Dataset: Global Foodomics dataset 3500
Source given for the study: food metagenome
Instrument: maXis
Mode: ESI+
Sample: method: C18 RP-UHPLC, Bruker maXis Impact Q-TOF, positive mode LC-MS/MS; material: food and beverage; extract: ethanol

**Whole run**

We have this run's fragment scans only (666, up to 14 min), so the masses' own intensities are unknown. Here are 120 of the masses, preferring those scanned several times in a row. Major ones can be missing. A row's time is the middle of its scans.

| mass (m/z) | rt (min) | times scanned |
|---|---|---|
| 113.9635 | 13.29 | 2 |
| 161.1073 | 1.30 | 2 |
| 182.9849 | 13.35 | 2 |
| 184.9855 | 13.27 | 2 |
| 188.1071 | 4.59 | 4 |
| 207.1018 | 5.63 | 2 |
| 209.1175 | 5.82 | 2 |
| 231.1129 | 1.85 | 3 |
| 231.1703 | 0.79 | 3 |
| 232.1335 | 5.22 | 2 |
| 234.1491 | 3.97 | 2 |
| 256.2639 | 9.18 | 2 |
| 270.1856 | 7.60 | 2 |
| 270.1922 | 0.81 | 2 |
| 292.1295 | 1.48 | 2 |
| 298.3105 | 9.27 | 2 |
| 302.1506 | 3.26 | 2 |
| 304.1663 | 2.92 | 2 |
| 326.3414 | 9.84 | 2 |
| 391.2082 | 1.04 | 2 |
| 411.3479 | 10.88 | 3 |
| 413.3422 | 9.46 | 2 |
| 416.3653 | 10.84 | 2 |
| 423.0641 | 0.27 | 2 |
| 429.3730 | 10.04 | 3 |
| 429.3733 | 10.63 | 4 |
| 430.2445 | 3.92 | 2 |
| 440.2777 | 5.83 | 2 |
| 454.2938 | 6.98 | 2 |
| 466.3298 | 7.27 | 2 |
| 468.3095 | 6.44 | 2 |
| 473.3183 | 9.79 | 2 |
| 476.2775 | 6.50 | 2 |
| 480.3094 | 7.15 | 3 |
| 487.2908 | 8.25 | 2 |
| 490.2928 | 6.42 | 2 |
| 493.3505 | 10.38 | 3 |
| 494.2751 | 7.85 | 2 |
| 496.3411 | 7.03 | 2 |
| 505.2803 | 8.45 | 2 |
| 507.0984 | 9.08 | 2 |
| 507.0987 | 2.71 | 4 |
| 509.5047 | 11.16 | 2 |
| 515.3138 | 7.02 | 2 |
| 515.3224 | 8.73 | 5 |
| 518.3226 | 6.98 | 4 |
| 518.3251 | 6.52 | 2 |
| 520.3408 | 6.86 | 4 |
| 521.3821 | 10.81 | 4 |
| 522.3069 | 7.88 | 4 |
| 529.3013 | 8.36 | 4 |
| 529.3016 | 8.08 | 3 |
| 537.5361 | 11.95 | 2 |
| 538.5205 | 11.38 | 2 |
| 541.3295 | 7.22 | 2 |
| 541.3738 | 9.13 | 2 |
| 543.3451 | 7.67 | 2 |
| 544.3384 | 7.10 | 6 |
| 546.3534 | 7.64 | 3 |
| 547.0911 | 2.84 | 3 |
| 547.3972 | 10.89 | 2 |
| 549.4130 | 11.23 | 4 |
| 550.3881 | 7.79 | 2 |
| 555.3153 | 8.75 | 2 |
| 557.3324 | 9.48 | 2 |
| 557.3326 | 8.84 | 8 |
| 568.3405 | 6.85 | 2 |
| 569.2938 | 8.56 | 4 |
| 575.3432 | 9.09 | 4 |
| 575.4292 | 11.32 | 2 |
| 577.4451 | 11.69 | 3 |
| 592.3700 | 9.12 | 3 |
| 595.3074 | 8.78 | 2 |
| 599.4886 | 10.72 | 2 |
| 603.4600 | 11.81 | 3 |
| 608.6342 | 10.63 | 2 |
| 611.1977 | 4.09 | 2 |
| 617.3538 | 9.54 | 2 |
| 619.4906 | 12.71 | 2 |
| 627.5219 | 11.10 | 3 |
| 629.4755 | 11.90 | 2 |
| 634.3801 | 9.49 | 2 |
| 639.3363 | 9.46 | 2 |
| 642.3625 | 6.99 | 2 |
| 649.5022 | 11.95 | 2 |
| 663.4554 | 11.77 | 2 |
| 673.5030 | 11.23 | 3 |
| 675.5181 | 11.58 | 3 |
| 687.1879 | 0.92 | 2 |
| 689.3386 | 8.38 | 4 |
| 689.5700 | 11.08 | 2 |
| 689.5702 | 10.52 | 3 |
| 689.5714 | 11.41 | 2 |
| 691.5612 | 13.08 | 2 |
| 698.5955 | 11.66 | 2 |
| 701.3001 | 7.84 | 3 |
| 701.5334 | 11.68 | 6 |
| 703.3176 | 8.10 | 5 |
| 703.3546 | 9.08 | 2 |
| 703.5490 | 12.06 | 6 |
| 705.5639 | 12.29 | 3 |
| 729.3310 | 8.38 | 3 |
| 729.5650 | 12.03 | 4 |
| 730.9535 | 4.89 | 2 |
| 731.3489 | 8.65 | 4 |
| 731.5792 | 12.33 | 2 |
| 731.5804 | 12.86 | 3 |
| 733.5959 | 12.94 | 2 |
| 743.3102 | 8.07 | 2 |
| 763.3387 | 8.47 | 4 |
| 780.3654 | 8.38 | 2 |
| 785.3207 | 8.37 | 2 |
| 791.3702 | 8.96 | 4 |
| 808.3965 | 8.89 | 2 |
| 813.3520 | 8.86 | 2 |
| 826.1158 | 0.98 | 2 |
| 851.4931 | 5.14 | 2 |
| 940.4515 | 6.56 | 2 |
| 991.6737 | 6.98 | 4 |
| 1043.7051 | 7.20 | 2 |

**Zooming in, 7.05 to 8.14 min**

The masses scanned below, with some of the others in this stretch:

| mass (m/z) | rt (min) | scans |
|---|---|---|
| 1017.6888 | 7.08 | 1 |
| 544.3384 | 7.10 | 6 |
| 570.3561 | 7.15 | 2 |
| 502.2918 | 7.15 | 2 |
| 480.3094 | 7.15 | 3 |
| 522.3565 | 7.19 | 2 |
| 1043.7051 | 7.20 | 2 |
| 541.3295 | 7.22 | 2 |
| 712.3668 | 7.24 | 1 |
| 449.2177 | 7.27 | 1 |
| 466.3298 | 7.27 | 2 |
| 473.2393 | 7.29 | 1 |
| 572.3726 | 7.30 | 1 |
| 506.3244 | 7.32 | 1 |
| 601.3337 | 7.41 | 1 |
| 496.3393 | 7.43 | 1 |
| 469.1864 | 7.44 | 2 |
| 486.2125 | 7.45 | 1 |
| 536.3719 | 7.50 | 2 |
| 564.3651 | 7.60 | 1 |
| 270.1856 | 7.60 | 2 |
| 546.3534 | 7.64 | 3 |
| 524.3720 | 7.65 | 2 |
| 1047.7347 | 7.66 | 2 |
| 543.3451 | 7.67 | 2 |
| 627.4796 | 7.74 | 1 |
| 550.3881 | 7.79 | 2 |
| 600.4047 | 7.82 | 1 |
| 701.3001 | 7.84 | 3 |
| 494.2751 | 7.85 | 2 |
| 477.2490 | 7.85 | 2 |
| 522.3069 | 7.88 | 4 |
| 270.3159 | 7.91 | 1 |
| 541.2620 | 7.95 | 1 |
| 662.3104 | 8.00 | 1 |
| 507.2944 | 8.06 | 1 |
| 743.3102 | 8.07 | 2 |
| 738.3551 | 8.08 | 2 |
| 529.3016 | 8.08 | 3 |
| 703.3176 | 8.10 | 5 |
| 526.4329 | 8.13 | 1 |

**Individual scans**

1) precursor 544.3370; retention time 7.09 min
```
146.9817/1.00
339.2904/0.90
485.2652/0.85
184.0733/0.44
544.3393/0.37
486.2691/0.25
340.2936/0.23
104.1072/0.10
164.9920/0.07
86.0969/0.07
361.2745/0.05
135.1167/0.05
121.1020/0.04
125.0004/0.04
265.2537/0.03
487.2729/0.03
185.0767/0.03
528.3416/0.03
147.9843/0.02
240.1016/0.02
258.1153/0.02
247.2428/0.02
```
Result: Likely formula C26H52NO7P ([M+Na]+, ion C26H52NNaO7P+).
Assigned peaks:
  86.0969 C5H12N+
  104.1072 C5H14NO+
  135.1167 C10H15+
  146.9817 C2H5NaO4P+
  164.9920 C2H7NaO5P+
  339.2904 C21H39O3+
  361.2745 C23H37O3+
  485.2652 C23H43NaO7P+
  544.3393 C26H52NNaO7P+ (precursor)

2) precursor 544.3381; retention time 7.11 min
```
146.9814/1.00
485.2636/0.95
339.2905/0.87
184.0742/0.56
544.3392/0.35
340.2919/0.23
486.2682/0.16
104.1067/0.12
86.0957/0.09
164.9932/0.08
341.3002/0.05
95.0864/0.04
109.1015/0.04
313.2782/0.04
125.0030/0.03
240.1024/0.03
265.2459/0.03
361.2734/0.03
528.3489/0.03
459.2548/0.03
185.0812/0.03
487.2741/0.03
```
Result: Likely formula C26H52NO7P ([M+Na]+, ion C26H52NNaO7P+). Class: Glycerophospholipids.
Assigned peaks:
  86.0957 C5H12N+
  95.0864 C7H11+
  104.1067 C5H14NO+
  109.1015 C8H13+
  146.9814 C2H5NaO4P+
  164.9932 C2H7NaO5P+
  339.2905 C21H39O3+
  485.2636 C23H43NaO7P+
  544.3392 C26H52NNaO7P+ (precursor)

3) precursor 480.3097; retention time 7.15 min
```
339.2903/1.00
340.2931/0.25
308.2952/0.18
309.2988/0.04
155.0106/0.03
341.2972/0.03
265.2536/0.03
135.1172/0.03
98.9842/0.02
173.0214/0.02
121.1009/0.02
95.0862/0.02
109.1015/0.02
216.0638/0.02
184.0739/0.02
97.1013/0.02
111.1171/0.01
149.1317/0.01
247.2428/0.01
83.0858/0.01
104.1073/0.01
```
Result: [M+H]+ of LPE 18:1, C23H46NO7P (rule-based lipid annotation).
Assigned peaks:
  308.2952 C20H38NO+
  339.2903 C21H39O3+

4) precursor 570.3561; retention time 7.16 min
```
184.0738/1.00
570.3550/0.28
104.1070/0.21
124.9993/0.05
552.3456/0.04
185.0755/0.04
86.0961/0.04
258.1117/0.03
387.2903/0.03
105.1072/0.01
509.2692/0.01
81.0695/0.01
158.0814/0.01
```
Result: lysophosphatidylcholine; LPC 22:5; C30H52NO7P; [M+H]+.
Assigned peaks:
  104.1070 C5H14NO+
  124.9993 C2H6O4P+
  184.0738 C5H15NO4P+
  552.3456 C30H51NO6P+
  570.3550 C30H53NO7P+ (precursor)

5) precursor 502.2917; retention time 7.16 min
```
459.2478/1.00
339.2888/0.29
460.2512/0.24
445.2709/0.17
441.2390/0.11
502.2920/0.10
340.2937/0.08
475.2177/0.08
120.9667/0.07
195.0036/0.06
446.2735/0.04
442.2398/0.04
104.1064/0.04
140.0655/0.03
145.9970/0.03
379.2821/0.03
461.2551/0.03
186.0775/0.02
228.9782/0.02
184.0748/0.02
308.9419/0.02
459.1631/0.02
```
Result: Comes out with scan 3, and the two masses fit one molecule, C23H46NO7P, as [M+H]+ there and [M+Na]+ here. C23H46NO7P, [M+Na]+: LPE 18:1 or an isomer (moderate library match).
Assigned peaks:
  145.9970 C2H6NNaO3P+
  195.0036 C3H9NaO6P+
  339.2888 C21H39O3+
  379.2821 C21H40NaO4+
  441.2390 C21H39NaO6P+
  459.2478 C21H41NaO7P+
  502.2920 C23H46NNaO7P+ (precursor)

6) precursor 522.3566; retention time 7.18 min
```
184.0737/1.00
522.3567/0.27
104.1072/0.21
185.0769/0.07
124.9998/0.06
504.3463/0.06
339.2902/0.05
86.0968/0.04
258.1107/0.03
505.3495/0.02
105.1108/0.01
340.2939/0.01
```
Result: Fragments are those of a lysophosphatidylcholine. Mass fits LPC 18:1, C26H52NO7P, as [M+H]+.
Assigned peaks:
  104.1072 C5H14NO+
  124.9998 C2H6O4P+
  184.0737 C5H15NO4P+
  339.2902 C21H39O3+
  504.3463 C26H51NO6P+
  522.3567 C26H53NO7P+ (precursor)

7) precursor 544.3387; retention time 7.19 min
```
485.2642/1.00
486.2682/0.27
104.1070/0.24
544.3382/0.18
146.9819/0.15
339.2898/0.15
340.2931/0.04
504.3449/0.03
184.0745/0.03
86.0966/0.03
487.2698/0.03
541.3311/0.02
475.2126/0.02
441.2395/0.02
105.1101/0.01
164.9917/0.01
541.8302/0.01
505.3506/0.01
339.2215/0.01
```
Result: Likely formula C26H52NO7P ([M+Na]+, ion C26H52NNaO7P+).
Assigned peaks:
  104.1070 C5H14NO+
  146.9819 C2H5NaO4P+
  339.2898 C21H39O3+
  485.2642 C23H43NaO7P+

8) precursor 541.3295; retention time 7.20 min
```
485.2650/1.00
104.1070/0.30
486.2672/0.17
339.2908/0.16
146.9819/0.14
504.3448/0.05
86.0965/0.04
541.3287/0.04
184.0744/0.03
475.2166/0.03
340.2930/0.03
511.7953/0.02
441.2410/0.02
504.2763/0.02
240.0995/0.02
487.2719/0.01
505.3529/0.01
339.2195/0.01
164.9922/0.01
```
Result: Best ion formula, uncertain: C29H50O7P+. This ion alone may not settle the call.
Assigned peaks:
  339.2908 C21H39O3+
  485.2650 C25H42O7P+
  541.3287 C29H50O7P+ (precursor)

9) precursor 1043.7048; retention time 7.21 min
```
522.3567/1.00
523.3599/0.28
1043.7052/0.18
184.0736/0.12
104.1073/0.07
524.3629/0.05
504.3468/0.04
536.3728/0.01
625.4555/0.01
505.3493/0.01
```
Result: Comes out with scan 6, and together they fit one molecule, C26H52NO7P, as [M+H]+ there and [2M+H]+ here. So this ion is probably C52H105N2O14P2+.

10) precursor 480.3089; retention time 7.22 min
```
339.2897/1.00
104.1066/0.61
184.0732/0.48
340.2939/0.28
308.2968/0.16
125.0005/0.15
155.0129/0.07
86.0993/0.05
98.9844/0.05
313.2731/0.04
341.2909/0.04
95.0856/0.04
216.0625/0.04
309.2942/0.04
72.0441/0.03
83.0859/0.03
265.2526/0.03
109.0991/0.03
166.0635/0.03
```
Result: The ion is C23H47NO7P+.
Assigned peaks:
  95.0856 C7H11+
  98.9844 H4O4P+
  104.1066 C5H14NO+
  125.0005 C2H6O4P+
  184.0732 C5H15NO4P+
  216.0625 C5H15NO6P+
  313.2731 C19H37O3+
  339.2897 C21H39O3+

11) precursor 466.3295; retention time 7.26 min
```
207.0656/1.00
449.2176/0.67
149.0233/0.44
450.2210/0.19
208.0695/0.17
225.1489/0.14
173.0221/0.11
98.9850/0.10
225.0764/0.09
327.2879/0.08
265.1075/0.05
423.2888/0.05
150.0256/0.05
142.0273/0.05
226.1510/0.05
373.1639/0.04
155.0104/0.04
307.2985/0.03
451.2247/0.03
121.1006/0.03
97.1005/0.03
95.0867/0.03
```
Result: The ion is C23H49NO6P+.

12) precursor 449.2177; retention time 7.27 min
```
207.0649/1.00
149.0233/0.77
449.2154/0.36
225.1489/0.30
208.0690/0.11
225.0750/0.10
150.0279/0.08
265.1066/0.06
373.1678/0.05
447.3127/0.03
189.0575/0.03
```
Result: Best ion formula, uncertain: C24H33O8+.
Assigned peaks:
  149.0233 C8H5O3+
  207.0649 C11H11O4+
  225.0750 C11H13O5+
  225.1489 C13H21O3+
  265.1066 C14H17O5+
  449.2154 C24H33O8+ (precursor)

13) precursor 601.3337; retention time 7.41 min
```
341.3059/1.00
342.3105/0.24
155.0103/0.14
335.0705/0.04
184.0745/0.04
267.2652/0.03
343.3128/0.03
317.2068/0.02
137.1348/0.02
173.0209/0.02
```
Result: Likely the lipid LPI 18:0 (C27H53O12P, [M+H]+).
Assigned peaks:
  155.0103 C3H8O5P+
  341.3059 C21H41O3+

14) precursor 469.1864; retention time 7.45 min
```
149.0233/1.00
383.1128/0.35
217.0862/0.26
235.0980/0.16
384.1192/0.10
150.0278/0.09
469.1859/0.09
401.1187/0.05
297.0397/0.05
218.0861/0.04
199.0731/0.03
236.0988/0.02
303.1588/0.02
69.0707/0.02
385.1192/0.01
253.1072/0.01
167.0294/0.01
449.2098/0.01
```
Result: Best ion formula, uncertain: C26H29O8+.
Assigned peaks:
  149.0233 C8H5O3+
  217.0862 C13H13O3+
  297.0397 C16H9O6+
  383.1128 C21H19O7+
  384.1192 C21H20O7+•
  469.1859 C26H29O8+ (precursor)
Chance of each structure for C26H28O8 [M+H]+:
  36% CC1(C)COC(=O)c2ccccc2C(=O)OCC(C)(C)COC(=O)c2ccccc2C(=O)OC1
  8% CC1(C)COC(=O)c2ccc(cc2)C(=O)OCC(C)(C)COC(=O)c2ccc(cc2)C(=O)OC1
  6% CC1(C)COC(=O)c2cccc(c2)C(=O)OCC(C)(C)COC(=O)c2cccc(c2)C(=O)OC1
  50% not listed

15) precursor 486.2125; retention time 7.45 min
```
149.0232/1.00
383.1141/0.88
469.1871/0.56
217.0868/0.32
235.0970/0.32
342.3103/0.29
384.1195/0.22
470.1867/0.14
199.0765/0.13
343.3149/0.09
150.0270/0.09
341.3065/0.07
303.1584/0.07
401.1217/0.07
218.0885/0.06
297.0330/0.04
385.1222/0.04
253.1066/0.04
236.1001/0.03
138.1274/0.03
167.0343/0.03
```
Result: Likely formula C26H28O8 ([M+NH4]+, ion C26H32NO8+).
Assigned peaks:
  149.0232 C8H5O3+
  199.0765 C13H11O2+
  217.0868 C13H13O3+
  235.0970 C13H15O4+
  253.1066 C13H17O5+
  303.1584 C18H23O4+
  383.1141 C21H19O7+
  401.1217 C21H21O8+
  469.1871 C26H29O8+
Chance of each structure for C26H28O8 [M+NH4]+:
  23% CC1(C)COC(=O)c2ccc(cc2)C(=O)OCC(C)(C)COC(=O)c2ccc(cc2)C(=O)OC1
  20% CC1(C)COC(=O)c2cccc(c2)C(=O)OCC(C)(C)COC(=O)c2cccc(c2)C(=O)OC1
  17% CC1(C)COC(=O)c2ccccc2C(=O)OCC(C)(C)COC(=O)c2ccccc2C(=O)OC1
  4% O=C1OCCCCCOC(=O)c2ccc(cc2)C(=O)OCCCCCOC(=O)c2ccc1cc2
  36% not listed

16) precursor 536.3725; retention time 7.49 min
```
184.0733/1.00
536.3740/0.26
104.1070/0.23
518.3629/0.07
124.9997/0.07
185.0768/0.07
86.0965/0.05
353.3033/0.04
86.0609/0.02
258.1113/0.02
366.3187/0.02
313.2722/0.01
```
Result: Lipid: LPC 19:1 (C27H54NO7P, [M+H]+).
Assigned peaks:
  86.0965 C5H12N+
  104.1070 C5H14NO+
  124.9997 C2H6O4P+
  184.0733 C5H15NO4P+
  518.3629 C27H53NO6P+
  536.3740 C27H55NO7P+ (precursor)

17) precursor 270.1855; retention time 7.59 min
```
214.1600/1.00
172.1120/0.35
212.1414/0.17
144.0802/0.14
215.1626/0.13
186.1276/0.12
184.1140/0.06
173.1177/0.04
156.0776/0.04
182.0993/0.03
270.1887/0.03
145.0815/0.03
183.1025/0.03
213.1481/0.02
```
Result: Likely formula C18H23NO ([M+H]+, ion C18H24NO+).
Assigned peaks:
  144.0802 C10H10N+
  172.1120 C12H14N+
  186.1276 C13H16N+
  214.1600 C15H20N+
  270.1887 C18H24NO+ (precursor)

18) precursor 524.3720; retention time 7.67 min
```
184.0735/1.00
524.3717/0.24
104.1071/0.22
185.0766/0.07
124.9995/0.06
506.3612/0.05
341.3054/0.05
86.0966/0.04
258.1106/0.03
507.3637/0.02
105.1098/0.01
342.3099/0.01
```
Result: Lipid: LPC 18:0 (C26H54NO7P, [M+H]+).
Assigned peaks:
  104.1071 C5H14NO+
  124.9995 C2H6O4P+
  184.0735 C5H15NO4P+
  341.3054 C21H41O3+
  506.3612 C26H53NO6P+
  524.3717 C26H55NO7P+ (precursor)

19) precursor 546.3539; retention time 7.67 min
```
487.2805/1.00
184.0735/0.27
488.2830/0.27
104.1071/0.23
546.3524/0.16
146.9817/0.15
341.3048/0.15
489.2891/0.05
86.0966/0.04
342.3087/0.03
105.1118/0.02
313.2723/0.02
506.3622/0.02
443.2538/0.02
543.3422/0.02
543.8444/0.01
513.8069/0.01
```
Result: Elutes with scan 18, and together they fit one molecule, C26H54NO7P, as [M+H]+ there and [M+Na]+ here. C26H54NO7P, [M+Na]+: LPC 18:0 or an isomer (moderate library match).
Assigned peaks:
  104.1071 C5H14NO+
  146.9817 C2H5NaO4P+
  341.3048 C21H41O3+
  443.2538 C21H41NaO6P+
  487.2805 C23H45NaO7P+

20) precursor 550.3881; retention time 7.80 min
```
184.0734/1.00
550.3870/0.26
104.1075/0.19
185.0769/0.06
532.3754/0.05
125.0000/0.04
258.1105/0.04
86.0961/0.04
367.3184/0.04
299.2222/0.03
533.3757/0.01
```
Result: Level 3: LPC 20:1 | C28H56NO7P | [M+H]+.
Assigned peaks:
  104.1075 C5H14NO+
  184.0734 C5H15NO4P+
  532.3754 C28H55NO6P+
  550.3870 C28H57NO7P+ (precursor)

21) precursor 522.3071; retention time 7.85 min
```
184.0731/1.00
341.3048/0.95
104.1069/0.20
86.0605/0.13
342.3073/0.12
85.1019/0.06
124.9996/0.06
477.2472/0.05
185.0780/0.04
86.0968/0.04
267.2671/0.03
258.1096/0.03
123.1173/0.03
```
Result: Fragments with one fitting formula: 104.1069 C5H14NO+, 86.0605 C4H8NO+, 85.1019 C6H13+. Possible markers: 104.1069 (choline).

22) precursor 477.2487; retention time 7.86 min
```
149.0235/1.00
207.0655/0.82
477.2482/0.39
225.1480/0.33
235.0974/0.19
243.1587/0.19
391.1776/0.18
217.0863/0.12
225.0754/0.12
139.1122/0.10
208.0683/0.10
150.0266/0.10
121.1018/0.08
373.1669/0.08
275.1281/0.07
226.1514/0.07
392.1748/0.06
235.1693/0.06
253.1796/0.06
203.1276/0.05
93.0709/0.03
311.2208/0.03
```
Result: Best ion formula, uncertain: C26H37O8+. This ion alone may not settle the call.
Assigned peaks:
  121.1018 C9H13+
  139.1122 C9H15O+
  149.0235 C8H5O3+
  203.1276 C10H19O4+
  207.0655 C11H11O4+
  217.0863 C13H13O3+
  225.0754 C11H13O5+
  225.1480 C13H21O3+
  235.0974 C13H15O4+
  235.1693 C15H23O2+
  243.1587 C13H23O4+
  253.1796 C15H25O3+
  275.1281 C16H19O4+
  477.2482 C26H37O8+ (precursor)

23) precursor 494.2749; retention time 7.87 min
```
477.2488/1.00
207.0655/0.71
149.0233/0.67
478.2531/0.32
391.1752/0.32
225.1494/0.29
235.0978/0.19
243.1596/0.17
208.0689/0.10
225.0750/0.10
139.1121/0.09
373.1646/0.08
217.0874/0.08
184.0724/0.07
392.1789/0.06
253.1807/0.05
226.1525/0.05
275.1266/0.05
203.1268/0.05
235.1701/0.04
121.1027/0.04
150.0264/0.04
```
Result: Likely formula C26H36O8 ([M+NH4]+, ion C26H40NO8+).
Assigned peaks:
  139.1121 C9H15O+
  149.0233 C8H5O3+
  207.0655 C11H11O4+
  225.0750 C11H13O5+
  225.1494 C13H21O3+
  235.1701 C15H23O2+
  243.1596 C13H23O4+
  253.1807 C15H25O3+
  391.1752 C21H27O7+
  477.2488 C26H37O8+

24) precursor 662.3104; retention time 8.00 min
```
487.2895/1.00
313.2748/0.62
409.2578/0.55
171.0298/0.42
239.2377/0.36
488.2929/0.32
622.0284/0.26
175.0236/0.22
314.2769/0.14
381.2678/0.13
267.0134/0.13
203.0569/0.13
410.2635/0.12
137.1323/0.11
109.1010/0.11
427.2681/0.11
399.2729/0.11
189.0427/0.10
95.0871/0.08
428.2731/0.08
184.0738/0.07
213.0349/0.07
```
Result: Fragments with one fitting formula: 137.1323 C10H17+, 109.1010 C8H13+.

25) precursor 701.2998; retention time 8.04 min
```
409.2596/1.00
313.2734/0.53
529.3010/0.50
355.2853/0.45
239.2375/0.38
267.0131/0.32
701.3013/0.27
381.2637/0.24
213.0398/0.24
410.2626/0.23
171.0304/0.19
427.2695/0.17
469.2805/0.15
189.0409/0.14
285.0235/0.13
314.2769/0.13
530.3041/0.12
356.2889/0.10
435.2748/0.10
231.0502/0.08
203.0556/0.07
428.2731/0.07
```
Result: Unassigned.

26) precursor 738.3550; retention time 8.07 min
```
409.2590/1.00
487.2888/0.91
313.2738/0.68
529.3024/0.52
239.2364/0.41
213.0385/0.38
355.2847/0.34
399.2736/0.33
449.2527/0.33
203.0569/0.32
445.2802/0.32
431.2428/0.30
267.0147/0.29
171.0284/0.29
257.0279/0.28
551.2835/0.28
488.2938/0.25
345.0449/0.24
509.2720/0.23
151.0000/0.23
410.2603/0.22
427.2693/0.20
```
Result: No confident match or formula.

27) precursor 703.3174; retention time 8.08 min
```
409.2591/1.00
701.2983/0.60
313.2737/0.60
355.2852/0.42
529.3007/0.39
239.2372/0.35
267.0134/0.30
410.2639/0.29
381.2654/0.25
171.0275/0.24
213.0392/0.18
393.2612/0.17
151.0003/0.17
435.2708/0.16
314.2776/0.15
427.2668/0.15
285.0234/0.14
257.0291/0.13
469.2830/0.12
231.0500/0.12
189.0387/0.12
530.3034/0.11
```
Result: Best ion formula, uncertain: C33H51O16+.
Assigned peaks:
  189.0387 C7H9O6+
  213.0392 C9H9O6+
  231.0500 C9H11O7+
  239.2372 C16H31O+
  257.0291 C10H9O8+
  267.0134 C11H7O8+
  285.0234 C11H9O9+
  313.2737 C19H37O3+
  355.2852 C21H39O4+
  381.2654 C22H37O5+
  409.2591 C23H37O6+
  529.3007 C27H45O10+

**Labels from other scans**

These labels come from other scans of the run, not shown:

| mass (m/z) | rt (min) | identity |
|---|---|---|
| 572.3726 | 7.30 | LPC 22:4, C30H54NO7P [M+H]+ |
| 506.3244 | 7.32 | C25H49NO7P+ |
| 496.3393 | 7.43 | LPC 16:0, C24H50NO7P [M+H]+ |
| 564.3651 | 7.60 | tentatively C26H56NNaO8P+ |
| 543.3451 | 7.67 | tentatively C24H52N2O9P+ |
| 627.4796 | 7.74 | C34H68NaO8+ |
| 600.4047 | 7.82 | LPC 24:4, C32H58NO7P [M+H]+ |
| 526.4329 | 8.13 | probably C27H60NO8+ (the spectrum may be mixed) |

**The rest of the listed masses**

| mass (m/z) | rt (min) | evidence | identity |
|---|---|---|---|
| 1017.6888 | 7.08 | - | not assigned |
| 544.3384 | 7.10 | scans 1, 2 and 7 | probably C26H52NO7P [M+Na]+ |
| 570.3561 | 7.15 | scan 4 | LPC 22:5, C30H52NO7P [M+H]+ |
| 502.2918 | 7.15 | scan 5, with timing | probably [M+Na]+ of the molecule that gives 480.3094 (LPE 18:1) |
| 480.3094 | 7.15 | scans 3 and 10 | LPE 18:1, C23H46NO7P [M+H]+ |
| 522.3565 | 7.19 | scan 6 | LPC 18:1, C26H52NO7P [M+H]+ |
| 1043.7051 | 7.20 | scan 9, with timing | probably [2M+H]+ of the molecule that gives 522.3565 (LPC 18:1) |
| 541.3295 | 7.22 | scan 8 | tentatively C29H50O7P+ |
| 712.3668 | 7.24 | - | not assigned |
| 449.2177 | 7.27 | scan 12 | tentatively C24H33O8+ |
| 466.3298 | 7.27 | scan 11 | probably C23H49NO6P+ |
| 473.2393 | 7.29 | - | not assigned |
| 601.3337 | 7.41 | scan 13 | likely LPI 18:0, C27H53O12P [M+H]+ |
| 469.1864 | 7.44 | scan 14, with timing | probably [M+H]+ of the molecule that gives 486.2125 (C26H28O8) |
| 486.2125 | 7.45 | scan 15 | probably C26H28O8 [M+NH4]+ |
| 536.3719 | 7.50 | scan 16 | LPC 19:1, C27H54NO7P [M+H]+ |
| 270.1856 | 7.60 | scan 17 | probably C18H23NO [M+H]+ |
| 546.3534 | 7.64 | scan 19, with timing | probably [M+Na]+ of the molecule that gives 524.3720 (LPC 18:0) |
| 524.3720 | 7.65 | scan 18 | LPC 18:0, C26H54NO7P [M+H]+ |
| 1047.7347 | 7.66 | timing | probably [2M+H]+ of the molecule that gives 524.3720 (LPC 18:0) |
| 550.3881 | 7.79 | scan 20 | LPC 20:1, C28H56NO7P [M+H]+ |
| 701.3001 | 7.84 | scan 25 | not assigned |
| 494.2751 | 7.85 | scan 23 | probably C26H36O8 [M+NH4]+ |
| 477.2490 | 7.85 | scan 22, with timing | probably [M+H]+ of the molecule that gives 494.2751 (C26H36O8) |
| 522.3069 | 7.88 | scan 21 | not assigned |
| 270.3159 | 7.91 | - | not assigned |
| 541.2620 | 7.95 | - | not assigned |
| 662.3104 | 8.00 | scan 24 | not assigned |
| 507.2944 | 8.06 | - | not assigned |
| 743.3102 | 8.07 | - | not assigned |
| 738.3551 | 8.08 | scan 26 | not assigned |
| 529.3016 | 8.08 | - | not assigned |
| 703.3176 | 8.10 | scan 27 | tentatively C33H51O16+ |

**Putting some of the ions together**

- At 7.15 min, 2 masses probably come from one molecule, LPE 18:1 (C23H46NO7P): 480.3094 [M+H]+ and 502.2918 [M+Na]+.
- At 7.19 min, 2 masses probably come from one molecule, LPC 18:1 (C26H52NO7P): 522.3565 [M+H]+ and 1043.7051 [2M+H]+.
- At 7.45 min, 2 masses probably come from one molecule, C26H28O8: 486.2125 [M+NH4]+ and 469.1864 [M+H]+.
- At 7.65 min, 3 masses probably come from one molecule, LPC 18:0 (C26H54NO7P): 524.3720 [M+H]+, 546.3534 [M+Na]+ and 1047.7347 [2M+H]+.
- At 7.85 min, 2 masses probably come from one molecule, C26H36O8: 494.2751 [M+NH4]+ and 477.2490 [M+H]+.